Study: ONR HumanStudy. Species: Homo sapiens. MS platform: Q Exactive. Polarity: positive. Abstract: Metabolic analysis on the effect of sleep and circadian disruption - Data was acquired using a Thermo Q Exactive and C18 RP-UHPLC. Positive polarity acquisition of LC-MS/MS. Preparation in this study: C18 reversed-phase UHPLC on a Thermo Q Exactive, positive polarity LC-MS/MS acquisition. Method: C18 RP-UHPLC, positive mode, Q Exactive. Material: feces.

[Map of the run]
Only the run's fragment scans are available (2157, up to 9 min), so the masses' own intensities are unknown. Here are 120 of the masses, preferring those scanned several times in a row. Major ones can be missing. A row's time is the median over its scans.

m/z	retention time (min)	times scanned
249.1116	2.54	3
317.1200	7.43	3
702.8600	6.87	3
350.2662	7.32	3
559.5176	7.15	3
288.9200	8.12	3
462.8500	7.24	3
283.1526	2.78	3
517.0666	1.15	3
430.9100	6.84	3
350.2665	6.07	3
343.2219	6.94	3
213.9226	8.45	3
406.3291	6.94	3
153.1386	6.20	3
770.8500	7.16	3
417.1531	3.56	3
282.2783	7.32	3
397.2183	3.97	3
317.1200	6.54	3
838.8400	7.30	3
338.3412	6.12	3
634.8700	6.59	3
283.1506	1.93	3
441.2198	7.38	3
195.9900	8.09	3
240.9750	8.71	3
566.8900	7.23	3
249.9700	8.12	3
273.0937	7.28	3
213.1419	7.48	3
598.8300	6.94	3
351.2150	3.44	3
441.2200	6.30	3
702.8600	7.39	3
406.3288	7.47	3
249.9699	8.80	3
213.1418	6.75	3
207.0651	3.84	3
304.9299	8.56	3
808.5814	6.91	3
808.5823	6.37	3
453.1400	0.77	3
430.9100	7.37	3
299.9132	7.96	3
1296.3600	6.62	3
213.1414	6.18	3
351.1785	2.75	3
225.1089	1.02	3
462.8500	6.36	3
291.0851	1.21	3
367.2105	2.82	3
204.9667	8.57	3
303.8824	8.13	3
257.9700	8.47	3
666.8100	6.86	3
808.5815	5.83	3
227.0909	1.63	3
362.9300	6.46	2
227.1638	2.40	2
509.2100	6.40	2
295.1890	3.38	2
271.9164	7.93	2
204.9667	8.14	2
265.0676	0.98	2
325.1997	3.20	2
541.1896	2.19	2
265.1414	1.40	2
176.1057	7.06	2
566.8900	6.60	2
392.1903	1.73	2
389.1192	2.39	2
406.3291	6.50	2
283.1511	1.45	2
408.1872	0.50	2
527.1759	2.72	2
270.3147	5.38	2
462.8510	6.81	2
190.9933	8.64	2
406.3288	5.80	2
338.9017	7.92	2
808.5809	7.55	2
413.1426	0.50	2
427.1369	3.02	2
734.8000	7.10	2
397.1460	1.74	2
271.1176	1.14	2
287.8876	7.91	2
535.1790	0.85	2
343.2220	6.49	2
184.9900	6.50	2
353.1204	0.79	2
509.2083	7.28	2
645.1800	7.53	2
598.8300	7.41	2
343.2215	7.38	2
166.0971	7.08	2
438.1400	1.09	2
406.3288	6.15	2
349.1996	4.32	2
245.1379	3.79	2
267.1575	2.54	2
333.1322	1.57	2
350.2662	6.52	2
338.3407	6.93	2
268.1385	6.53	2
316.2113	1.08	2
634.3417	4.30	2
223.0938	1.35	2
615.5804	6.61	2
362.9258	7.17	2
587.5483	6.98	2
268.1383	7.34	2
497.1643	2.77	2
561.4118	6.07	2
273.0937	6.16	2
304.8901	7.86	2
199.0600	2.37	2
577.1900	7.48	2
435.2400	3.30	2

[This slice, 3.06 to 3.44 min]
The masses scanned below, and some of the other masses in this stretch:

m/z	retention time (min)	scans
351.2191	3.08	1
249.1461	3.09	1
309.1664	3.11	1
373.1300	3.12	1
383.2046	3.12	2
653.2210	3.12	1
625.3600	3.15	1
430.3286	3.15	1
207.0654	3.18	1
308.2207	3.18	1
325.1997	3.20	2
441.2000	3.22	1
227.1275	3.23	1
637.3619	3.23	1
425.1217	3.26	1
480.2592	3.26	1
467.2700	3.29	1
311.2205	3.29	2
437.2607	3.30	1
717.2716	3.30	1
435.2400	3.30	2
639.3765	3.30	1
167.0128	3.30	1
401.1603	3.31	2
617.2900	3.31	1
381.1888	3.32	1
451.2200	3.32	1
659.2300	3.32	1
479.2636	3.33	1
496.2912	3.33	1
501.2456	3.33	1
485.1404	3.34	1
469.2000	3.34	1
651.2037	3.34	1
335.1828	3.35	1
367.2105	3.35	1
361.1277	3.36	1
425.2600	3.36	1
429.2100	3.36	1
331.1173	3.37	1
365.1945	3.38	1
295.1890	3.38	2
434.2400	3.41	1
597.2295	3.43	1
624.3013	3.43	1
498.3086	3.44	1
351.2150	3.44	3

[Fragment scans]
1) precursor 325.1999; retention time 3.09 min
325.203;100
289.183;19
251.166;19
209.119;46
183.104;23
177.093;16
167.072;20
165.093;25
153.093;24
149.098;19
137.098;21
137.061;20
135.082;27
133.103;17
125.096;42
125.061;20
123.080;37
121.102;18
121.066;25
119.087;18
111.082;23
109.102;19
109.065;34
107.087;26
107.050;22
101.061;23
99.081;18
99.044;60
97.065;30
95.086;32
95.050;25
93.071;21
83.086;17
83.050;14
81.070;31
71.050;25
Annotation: Ion formula probably C18H29O5+. Confidence 0.56.
Peak formulas, by exact mass: 71.050 C4H7O+ | 81.070 C6H9+ | 83.050 C5H7O+ | 83.086 C6H11+ | 93.071 C7H9+ | 95.050 C6H7O+ | 95.086 C7H11+ | 97.065 C6H9O+ | 99.044 C5H7O2+ | 99.081 C6H11O+ | 101.061 C5H9O2+ | 107.050 C7H7O+ | 107.087 C8H11+ | 109.065 C7H9O+ | 109.102 C8H13+ | 111.082 C7H11O+ | 119.087 C9H11+ | 121.066 C8H9O+ | 121.102 C9H13+ | 123.080 C8H11O+ | 125.096 C8H13O+ | 209.119 C12H17O3+ (loss of C6H12O2) | 251.166 C15H23O3+ (loss of C3H6O2) | 325.203 C18H29O5+ precursor

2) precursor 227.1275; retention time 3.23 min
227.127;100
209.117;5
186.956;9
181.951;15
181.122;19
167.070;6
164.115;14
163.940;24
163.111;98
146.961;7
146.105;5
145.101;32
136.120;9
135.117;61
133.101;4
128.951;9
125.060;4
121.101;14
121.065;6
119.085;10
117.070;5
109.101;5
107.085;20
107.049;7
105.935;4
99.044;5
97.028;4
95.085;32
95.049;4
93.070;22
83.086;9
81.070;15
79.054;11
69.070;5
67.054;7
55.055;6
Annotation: Composition C12H19O4+; not identified further. Confidence 1.00.
Peak formulas, by exact mass: 55.055 C4H7+ (loss of C8H12O4) | 67.054 C5H7+ (loss of C7H12O4) | 69.070 C5H9+ (loss of C7H10O4) | 79.054 C6H7+ (loss of C6H12O4) | 81.070 C6H9+ (loss of C6H10O4) | 83.086 C6H11+ (loss of C6H8O4) | 93.070 C7H9+ (loss of C5H10O4) | 95.049 C6H7O+ (loss of C6H12O3) | 95.085 C7H11+ (loss of C5H8O4) | 99.044 C5H7O2+ (loss of C7H12O2) | 107.049 C7H7O+ (loss of C5H12O3) | 107.085 C8H11+ (loss of C4H8O4) | 109.101 C8H13+ (loss of C4H6O4) | 117.070 C9H9+ | 119.085 C9H11+ (loss of C3H8O4) | 121.065 C8H9O+ (loss of C4H10O3) | 121.101 C9H13+ (loss of C3H6O4) | 125.060 C7H9O2+ (loss of C5H10O2) | 135.117 C10H15+ (loss of C2H4O4) | 145.101 C11H13+ | 163.111 C11H15O+ (loss of CH2O2 + H2O) | 167.070 C9H11O3+ (loss of C3H8O) | 181.122 C11H17O2+ (loss of CH2O2) | 209.117 C12H17O3+ (loss of H2O) | 227.127 C12H19O4+ precursor

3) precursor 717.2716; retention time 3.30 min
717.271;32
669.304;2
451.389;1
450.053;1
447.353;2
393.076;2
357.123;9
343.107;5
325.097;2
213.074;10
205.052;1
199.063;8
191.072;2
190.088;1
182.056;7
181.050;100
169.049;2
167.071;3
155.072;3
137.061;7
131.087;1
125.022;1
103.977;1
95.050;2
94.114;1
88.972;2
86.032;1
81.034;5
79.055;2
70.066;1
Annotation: Ion formula probably C34H46NaO15+. This ion alone may not settle the call. Confidence 0.74.
Peak formulas, by exact mass: 81.034 C5H5O+ | 181.050 C9H9O4+ | 213.074 C8H14NaO5+ | 717.271 C34H46NaO15+ precursor

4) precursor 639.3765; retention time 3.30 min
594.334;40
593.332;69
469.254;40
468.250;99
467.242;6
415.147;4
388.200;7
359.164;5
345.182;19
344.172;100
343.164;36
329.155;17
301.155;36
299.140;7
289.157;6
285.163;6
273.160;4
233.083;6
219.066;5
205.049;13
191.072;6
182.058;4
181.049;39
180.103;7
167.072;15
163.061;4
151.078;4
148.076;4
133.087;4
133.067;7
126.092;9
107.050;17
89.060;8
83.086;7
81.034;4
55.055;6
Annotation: C35H51N4O7+; most likely C35H50N4O7 as [M+H]+. No structure assigned. Confidence 0.89. Class: Tetrapyrroles and derivatives.
Peak formulas, by exact mass: 55.055 C4H7+ | 83.086 C6H11+ | 107.050 C7H7O+ | 126.092 C7H12NO+ | 180.103 C10H14NO2+ | 273.160 C16H21N2O2+ | 285.163 C22H21+ | 301.155 C17H21N2O3+ | 329.155 C23H21O2+ | 344.172 C16H26NO7+ | 359.164 C24H23O3+ | 388.200 C24H26N3O2+ | 415.147 C21H23N2O7+ | 467.242 C28H35O6+ (loss of C7H16N4O) | 468.250 C26H34N3O5+ (loss of C9H17NO2) | 593.332 C33H45N4O6+ (loss of C2H6O)

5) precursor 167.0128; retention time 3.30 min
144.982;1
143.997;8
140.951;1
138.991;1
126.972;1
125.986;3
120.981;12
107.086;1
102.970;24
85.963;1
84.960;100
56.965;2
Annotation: Likely inorganic or metal-containing ion. Confidence 0.80.

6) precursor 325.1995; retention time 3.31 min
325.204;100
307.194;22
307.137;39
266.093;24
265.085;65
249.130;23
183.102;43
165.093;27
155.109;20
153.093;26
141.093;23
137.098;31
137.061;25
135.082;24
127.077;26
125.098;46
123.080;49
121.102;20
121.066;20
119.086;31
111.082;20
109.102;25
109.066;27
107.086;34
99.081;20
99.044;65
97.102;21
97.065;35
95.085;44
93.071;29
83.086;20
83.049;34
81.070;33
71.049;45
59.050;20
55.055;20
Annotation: C18H29O5+; most likely C18H28O5 as [M+H]+. No structure assigned. Confidence 0.73.
Peak formulas, by exact mass: 55.055 C4H7+ | 59.050 C3H7O+ | 71.049 C4H7O+ | 81.070 C6H9+ | 83.049 C5H7O+ | 83.086 C6H11+ | 93.071 C7H9+ | 95.085 C7H11+ | 97.065 C6H9O+ | 97.102 C7H13+ | 99.044 C5H7O2+ | 99.081 C6H11O+ | 107.086 C8H11+ | 109.066 C7H9O+ | 109.102 C8H13+ | 111.082 C7H11O+ | 119.086 C9H11+ | 121.066 C8H9O+ | 121.102 C9H13+ | 123.080 C8H11O+ | 127.077 C7H11O2+ (loss of C11H18O3) | 183.102 C10H15O3+ (loss of C8H14O2) | 325.204 C18H29O5+ precursor

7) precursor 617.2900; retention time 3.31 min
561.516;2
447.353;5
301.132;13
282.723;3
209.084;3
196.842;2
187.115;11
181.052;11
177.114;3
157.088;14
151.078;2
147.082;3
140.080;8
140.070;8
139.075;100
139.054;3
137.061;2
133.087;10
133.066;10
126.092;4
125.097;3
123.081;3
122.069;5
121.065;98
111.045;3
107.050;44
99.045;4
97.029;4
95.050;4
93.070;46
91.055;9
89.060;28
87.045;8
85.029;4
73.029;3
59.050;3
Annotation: Ion formula probably C33H45O11+. Confidence 0.79.
Peak formulas, by exact mass: 85.029 C4H5O2+ | 87.045 C4H7O2+ | 89.060 C4H9O2+ | 91.055 C7H7+ | 93.070 C7H9+ | 95.050 C6H7O+ | 107.050 C7H7O+ | 121.065 C8H9O+ | 133.087 C6H13O3+ | 139.075 C8H11O2+

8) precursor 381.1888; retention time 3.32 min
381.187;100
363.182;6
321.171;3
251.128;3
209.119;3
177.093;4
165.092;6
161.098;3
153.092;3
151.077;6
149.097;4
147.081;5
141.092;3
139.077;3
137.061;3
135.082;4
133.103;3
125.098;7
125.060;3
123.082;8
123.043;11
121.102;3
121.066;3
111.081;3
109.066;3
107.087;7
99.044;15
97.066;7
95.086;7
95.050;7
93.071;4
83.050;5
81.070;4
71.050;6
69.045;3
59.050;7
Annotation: Ion formula probably C18H30NaO7+. This ion alone may not settle the call. Confidence 0.77.
Peak formulas, by exact mass: 59.050 C3H7O+ | 71.050 C4H7O+ | 81.070 C6H9+ | 83.050 C5H7O+ | 93.071 C7H9+ | 95.050 C6H7O+ | 95.086 C7H11+ | 97.066 C6H9O+ | 99.044 C5H7O2+ | 107.087 C8H11+ | 109.066 C7H9O+ | 111.081 C7H11O+ | 121.066 C8H9O+ | 121.102 C9H13+ | 123.043 C7H7O2+ | 125.060 C7H9O2+ | 137.061 C8H9O2+ | 139.077 C8H11O2+ | 147.081 C10H11O+ | 149.097 C10H13O+ | 153.092 C9H13O2+ | 165.092 C10H13O2+ | 251.128 C14H19O4+ | 321.171 C18H25O5+ | 381.187 C18H30NaO7+ precursor

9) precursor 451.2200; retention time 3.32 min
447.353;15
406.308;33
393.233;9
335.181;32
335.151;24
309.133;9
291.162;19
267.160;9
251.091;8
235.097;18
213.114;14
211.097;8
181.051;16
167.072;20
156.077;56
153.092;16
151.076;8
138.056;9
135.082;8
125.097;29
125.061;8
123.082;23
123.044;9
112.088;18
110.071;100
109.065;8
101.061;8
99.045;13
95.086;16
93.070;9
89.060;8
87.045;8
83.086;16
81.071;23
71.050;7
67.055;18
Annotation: Fragments with one fitting formula: 153.092 C9H13O2+, 135.082 C9H11O+, 125.061 C7H9O2+, 123.082 C8H11O+, 101.061 C5H9O2+, 95.086 C7H11+, 93.070 C7H9+, 89.060 C4H9O2+, 87.045 C4H7O2+, 83.086 C6H11+, 81.071 C6H9+, 71.050 C4H7O+, 67.055 C5H7+. No formula scored well. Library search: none.

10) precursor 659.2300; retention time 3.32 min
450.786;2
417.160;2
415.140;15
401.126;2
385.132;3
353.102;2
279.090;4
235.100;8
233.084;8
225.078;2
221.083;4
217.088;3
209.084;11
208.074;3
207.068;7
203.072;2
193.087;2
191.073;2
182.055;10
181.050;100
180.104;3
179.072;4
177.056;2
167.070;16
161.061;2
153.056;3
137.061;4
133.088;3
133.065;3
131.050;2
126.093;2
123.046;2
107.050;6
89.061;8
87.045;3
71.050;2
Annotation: C33H39O14+; most likely C33H38O14 as [M+H]+. No structure assigned. This scan alone may not settle the call. Confidence 0.88.
Peak formulas, by exact mass: 89.061 C4H9O2+ | 107.050 C7H7O+ | 167.070 C9H11O3+ | 181.050 C9H9O4+ | 415.140 C22H23O8+

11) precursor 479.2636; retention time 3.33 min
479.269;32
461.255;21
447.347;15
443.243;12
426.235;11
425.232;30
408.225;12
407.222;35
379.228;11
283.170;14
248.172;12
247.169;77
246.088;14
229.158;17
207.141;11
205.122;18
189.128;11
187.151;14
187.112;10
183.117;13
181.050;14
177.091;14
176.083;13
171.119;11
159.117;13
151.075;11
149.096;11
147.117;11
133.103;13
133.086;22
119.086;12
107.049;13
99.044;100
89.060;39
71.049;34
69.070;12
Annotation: C26H39O8+; most likely C26H38O8 as [M+H]+. No structure assigned. Confidence 0.81.
Peak formulas, by exact mass: 69.070 C5H9+ | 71.049 C4H7O+ | 89.060 C4H9O2+ | 99.044 C5H7O2+ | 107.049 C7H7O+ | 119.086 C9H11+ | 133.086 C6H13O3+ | 147.117 C11H15+ | 149.096 C10H13O+ | 151.075 C9H11O2+ | 159.117 C12H15+ | 177.091 C11H13O2+ | 181.050 C9H9O4+ | 183.117 C14H15+ | 187.112 C13H15O+ | 189.128 C13H17O+ | 205.122 C13H17O2+ | 229.158 C16H21O+ | 247.169 C16H23O2+ | 283.170 C19H23O2+ (loss of C7H16O6) | 379.228 C25H31O3+ | 407.222 C26H31O4+ | 425.232 C26H33O5+ (loss of 3 H2O) | 443.243 C26H35O6+ (loss of 2 H2O) | 461.255 C26H37O7+ (loss of H2O) | 479.269 C26H39O8+ precursor

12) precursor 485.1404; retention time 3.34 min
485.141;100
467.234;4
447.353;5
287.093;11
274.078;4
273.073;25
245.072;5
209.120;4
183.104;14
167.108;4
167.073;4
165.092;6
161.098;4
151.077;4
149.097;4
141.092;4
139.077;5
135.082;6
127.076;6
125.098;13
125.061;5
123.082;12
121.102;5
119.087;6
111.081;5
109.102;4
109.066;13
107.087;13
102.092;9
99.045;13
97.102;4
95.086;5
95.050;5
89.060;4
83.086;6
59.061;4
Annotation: Ion formula probably C23H26NaO10+. This ion alone may not settle the call. Confidence 0.86.
Peak formulas, by exact mass: 83.086 C6H11+ | 89.060 C4H9O2+ | 95.050 C6H7O+ | 95.086 C7H11+ | 97.102 C7H13+ | 99.045 C5H7O2+ | 107.087 C8H11+ | 109.066 C7H9O+ | 109.102 C8H13+ | 111.081 C7H11O+ | 121.102 C9H13+ | 123.082 C8H11O+ | 125.061 C7H9O2+ | 127.076 C7H11O2+ | 135.082 C9H11O+ | 149.097 C10H13O+ | 273.073 C13H14NaO5+ | 287.093 C16H15O5+ (loss of C7H11NaO5) | 485.141 C23H26NaO10+ precursor

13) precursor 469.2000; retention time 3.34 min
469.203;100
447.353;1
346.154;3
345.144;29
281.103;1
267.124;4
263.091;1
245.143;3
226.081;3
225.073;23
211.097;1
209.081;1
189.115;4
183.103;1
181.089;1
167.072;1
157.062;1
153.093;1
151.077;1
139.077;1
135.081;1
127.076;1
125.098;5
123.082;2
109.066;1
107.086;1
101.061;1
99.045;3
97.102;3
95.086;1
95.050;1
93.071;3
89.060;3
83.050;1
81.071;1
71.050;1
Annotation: Ion formula probably C21H34NaO10+. This scan alone may not settle the call.

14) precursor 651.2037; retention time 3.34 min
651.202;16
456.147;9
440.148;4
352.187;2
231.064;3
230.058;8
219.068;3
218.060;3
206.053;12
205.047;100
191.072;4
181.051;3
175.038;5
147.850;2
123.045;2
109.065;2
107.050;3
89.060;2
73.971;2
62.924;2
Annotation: C32H36NaO13+; most likely C32H36O13 as [M+Na]+. No structure assigned. This ion alone may not settle the call. Confidence 0.74.
Peak formulas, by exact mass: 205.047 C9H10NaO4+ | 651.202 C32H36NaO13+ precursor

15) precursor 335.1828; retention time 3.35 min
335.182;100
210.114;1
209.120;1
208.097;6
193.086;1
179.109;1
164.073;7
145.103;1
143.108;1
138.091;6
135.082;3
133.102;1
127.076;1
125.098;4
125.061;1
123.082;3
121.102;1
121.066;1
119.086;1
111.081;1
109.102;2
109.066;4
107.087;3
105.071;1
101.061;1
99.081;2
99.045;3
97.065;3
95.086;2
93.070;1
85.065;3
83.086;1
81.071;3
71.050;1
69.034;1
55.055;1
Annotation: C17H28NaO5+; most likely C17H28O5 as [M+Na]+. No structure assigned. This scan alone may not settle the call. Confidence 0.74.
Peak formulas, by exact mass: 55.055 C4H7+ | 69.034 C4H5O+ | 71.050 C4H7O+ | 81.071 C6H9+ | 83.086 C6H11+ | 85.065 C5H9O+ | 93.070 C7H9+ | 95.086 C7H11+ | 97.065 C6H9O+ | 99.045 C5H7O2+ | 99.081 C6H11O+ | 101.061 C5H9O2+ | 105.071 C8H9+ | 107.087 C8H11+ | 109.066 C7H9O+ | 109.102 C8H13+ | 111.081 C7H11O+ | 119.086 C9H11+ | 121.066 C8H9O+ | 121.102 C9H13+ | 123.082 C8H11O+ | 125.061 C7H9O2+ | 127.076 C7H11O2+ | 133.102 C10H13+ | 193.086 C11H13O3+ | 335.182 C17H28NaO5+ precursor

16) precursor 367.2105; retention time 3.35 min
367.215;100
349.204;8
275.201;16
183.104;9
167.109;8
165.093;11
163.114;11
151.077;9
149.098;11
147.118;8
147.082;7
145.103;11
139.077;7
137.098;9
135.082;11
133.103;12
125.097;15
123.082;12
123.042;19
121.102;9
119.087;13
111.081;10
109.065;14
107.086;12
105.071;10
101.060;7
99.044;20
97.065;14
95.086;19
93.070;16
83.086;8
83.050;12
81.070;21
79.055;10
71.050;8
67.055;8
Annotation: C20H31O6+; most likely C20H30O6 as [M+H]+. No structure assigned. This scan alone may not settle the call. Confidence 0.77.
Peak formulas, by exact mass: 67.055 C5H7+ | 71.050 C4H7O+ | 79.055 C6H7+ | 81.070 C6H9+ | 83.050 C5H7O+ | 83.086 C6H11+ | 93.070 C7H9+ | 95.086 C7H11+ | 97.065 C6H9O+ | 99.044 C5H7O2+ | 101.060 C5H9O2+ | 105.071 C8H9+ | 107.086 C8H11+ | 109.065 C7H9O+ | 111.081 C7H11O+ | 119.087 C9H11+ | 121.102 C9H13+ | 123.082 C8H11O+ | 125.097 C8H13O+ | 275.201 C18H27O2+ (loss of C2H4O4) | 349.204 C20H29O5+ (loss of H2O) | 367.215 C20H31O6+ precursor

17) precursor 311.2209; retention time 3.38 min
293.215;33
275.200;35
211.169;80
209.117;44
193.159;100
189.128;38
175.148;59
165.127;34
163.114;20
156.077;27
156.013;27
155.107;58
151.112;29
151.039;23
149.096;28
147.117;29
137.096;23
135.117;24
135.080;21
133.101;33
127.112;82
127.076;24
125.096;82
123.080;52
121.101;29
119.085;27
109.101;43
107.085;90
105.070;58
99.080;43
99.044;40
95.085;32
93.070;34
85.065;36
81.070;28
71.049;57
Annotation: Composition C18H31O4+; not identified further. Confidence 1.00.
Peak formulas, by exact mass: 71.049 C4H7O+ | 81.070 C6H9+ | 85.065 C5H9O+ | 93.070 C7H9+ | 95.085 C7H11+ | 99.044 C5H7O2+ | 99.080 C6H11O+ | 105.070 C8H9+ | 107.085 C8H11+ | 109.101 C8H13+ | 119.085 C9H11+ (loss of C9H20O4) | 121.101 C9H13+ (loss of C9H18O4) | 123.080 C8H11O+ (loss of C10H20O3) | 125.096 C8H13O+ (loss of C10H18O3) | 127.076 C7H11O2+ (loss of C11H20O2) | 127.112 C8H15O+ (loss of C10H16O3) | 133.101 C10H13+ (loss of C8H18O4) | 135.080 C9H11O+ (loss of C9H20O3) | 135.117 C10H15+ (loss of C8H16O4) | 137.096 C9H13O+ (loss of C9H18O3) | 147.117 C11H15+ (loss of C7H16O4) | 149.096 C10H13O+ (loss of C8H18O3) | 151.039 C8H7O3+ | 151.112 C10H15O+ (loss of C8H16O3) | 155.107 C9H15O2+ (loss of C9H16O2) | 165.127 C11H17O+ (loss of C7H14O3) | 175.148 C13H19+ (loss of C5H12O4) | 193.159 C13H21O+ (loss of C5H10O3) | 209.117 C12H17O3+ (loss of C6H14O) | 211.169 C13H23O2+ (loss of C5H8O2) | 275.200 C18H27O2+ (loss of 2 H2O)

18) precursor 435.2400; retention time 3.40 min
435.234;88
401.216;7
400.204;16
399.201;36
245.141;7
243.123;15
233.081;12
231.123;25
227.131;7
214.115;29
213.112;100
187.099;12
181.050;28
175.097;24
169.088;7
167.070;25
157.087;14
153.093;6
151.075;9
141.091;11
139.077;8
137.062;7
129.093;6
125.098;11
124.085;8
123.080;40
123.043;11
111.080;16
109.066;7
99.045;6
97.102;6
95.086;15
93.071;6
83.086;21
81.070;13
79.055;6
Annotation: Fragments with one fitting formula: 109.066 C7H9O+, 99.045 C5H7O2+, 97.102 C7H13+, 95.086 C7H11+, 93.071 C7H9+, 83.086 C6H11+, 81.070 C6H9+, 79.055 C6H7+. No formula scored well. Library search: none.

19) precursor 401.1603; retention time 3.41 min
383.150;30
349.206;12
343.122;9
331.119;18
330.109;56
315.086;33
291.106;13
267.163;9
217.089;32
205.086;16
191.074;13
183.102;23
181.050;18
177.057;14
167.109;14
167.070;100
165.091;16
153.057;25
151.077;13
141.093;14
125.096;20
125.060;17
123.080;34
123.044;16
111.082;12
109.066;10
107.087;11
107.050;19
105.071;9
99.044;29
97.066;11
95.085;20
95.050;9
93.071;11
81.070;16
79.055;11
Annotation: Precursor loses H2O to 383.150. Fragments with one fitting formula: 111.082 C7H11O+, 109.066 C7H9O+, 107.087 C8H11+, 107.050 C7H7O+, 105.071 C8H9+, 97.066 C6H9O+, 95.085 C7H11+, 95.050 C6H7O+, 93.071 C7H9+, 81.070 C6H9+, 79.055 C6H7+. Ranked ion formulas (unconfirmed): C23H21N4O3+ 0.35. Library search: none.

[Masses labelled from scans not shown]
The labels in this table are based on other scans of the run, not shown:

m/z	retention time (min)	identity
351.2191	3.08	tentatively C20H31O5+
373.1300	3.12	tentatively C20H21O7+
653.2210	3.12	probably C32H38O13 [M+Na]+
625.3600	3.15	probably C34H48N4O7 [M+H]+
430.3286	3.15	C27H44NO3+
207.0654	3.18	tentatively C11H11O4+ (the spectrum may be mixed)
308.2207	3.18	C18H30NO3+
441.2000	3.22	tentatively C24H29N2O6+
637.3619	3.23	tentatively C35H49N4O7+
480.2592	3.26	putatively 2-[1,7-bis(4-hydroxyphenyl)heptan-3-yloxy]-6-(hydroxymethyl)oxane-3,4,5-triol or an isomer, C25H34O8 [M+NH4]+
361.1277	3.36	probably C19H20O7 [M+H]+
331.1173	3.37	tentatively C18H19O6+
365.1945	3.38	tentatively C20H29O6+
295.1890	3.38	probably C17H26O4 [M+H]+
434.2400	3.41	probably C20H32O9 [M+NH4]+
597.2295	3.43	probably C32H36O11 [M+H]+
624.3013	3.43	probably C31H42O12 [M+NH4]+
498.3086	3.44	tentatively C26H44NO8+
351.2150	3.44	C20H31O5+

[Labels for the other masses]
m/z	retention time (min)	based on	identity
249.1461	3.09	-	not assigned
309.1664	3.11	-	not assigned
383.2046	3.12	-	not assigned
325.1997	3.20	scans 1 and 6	probably C18H28O5 [M+H]+
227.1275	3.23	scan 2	C12H19O4+
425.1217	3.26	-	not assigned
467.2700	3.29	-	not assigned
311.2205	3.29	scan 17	C18H31O4+
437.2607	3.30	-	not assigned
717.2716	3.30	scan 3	tentatively C34H46NaO15+
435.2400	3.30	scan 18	not assigned
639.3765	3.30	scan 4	probably C35H50N4O7 [M+H]+
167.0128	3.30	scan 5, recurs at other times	probably an inorganic or metal-containing ion (perhaps background, or a peak's tail)
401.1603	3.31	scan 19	not assigned
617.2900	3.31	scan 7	tentatively C33H45O11+
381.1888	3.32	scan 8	tentatively C18H30NaO7+
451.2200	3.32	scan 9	not assigned
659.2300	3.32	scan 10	probably C33H38O14 [M+H]+
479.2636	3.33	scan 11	probably C26H38O8 [M+H]+
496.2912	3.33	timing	probably [M+NH4]+ of the molecule that gives 479.2636 (C26H38O8)
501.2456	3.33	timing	probably [M+Na]+ of the molecule that gives 479.2636 (C26H38O8)
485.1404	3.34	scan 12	tentatively C23H26NaO10+
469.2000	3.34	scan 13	tentatively C21H34NaO10+
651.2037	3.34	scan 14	probably C32H36O13 [M+Na]+
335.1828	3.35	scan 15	probably C17H28O5 [M+Na]+
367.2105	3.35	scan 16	probably C20H30O6 [M+H]+
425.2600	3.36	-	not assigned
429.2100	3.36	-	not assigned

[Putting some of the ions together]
- At 3.33 min, 3 masses probably come from one molecule, C26H38O8: 479.2636 [M+H]+, 501.2456 [M+Na]+ and 496.2912 [M+NH4]+.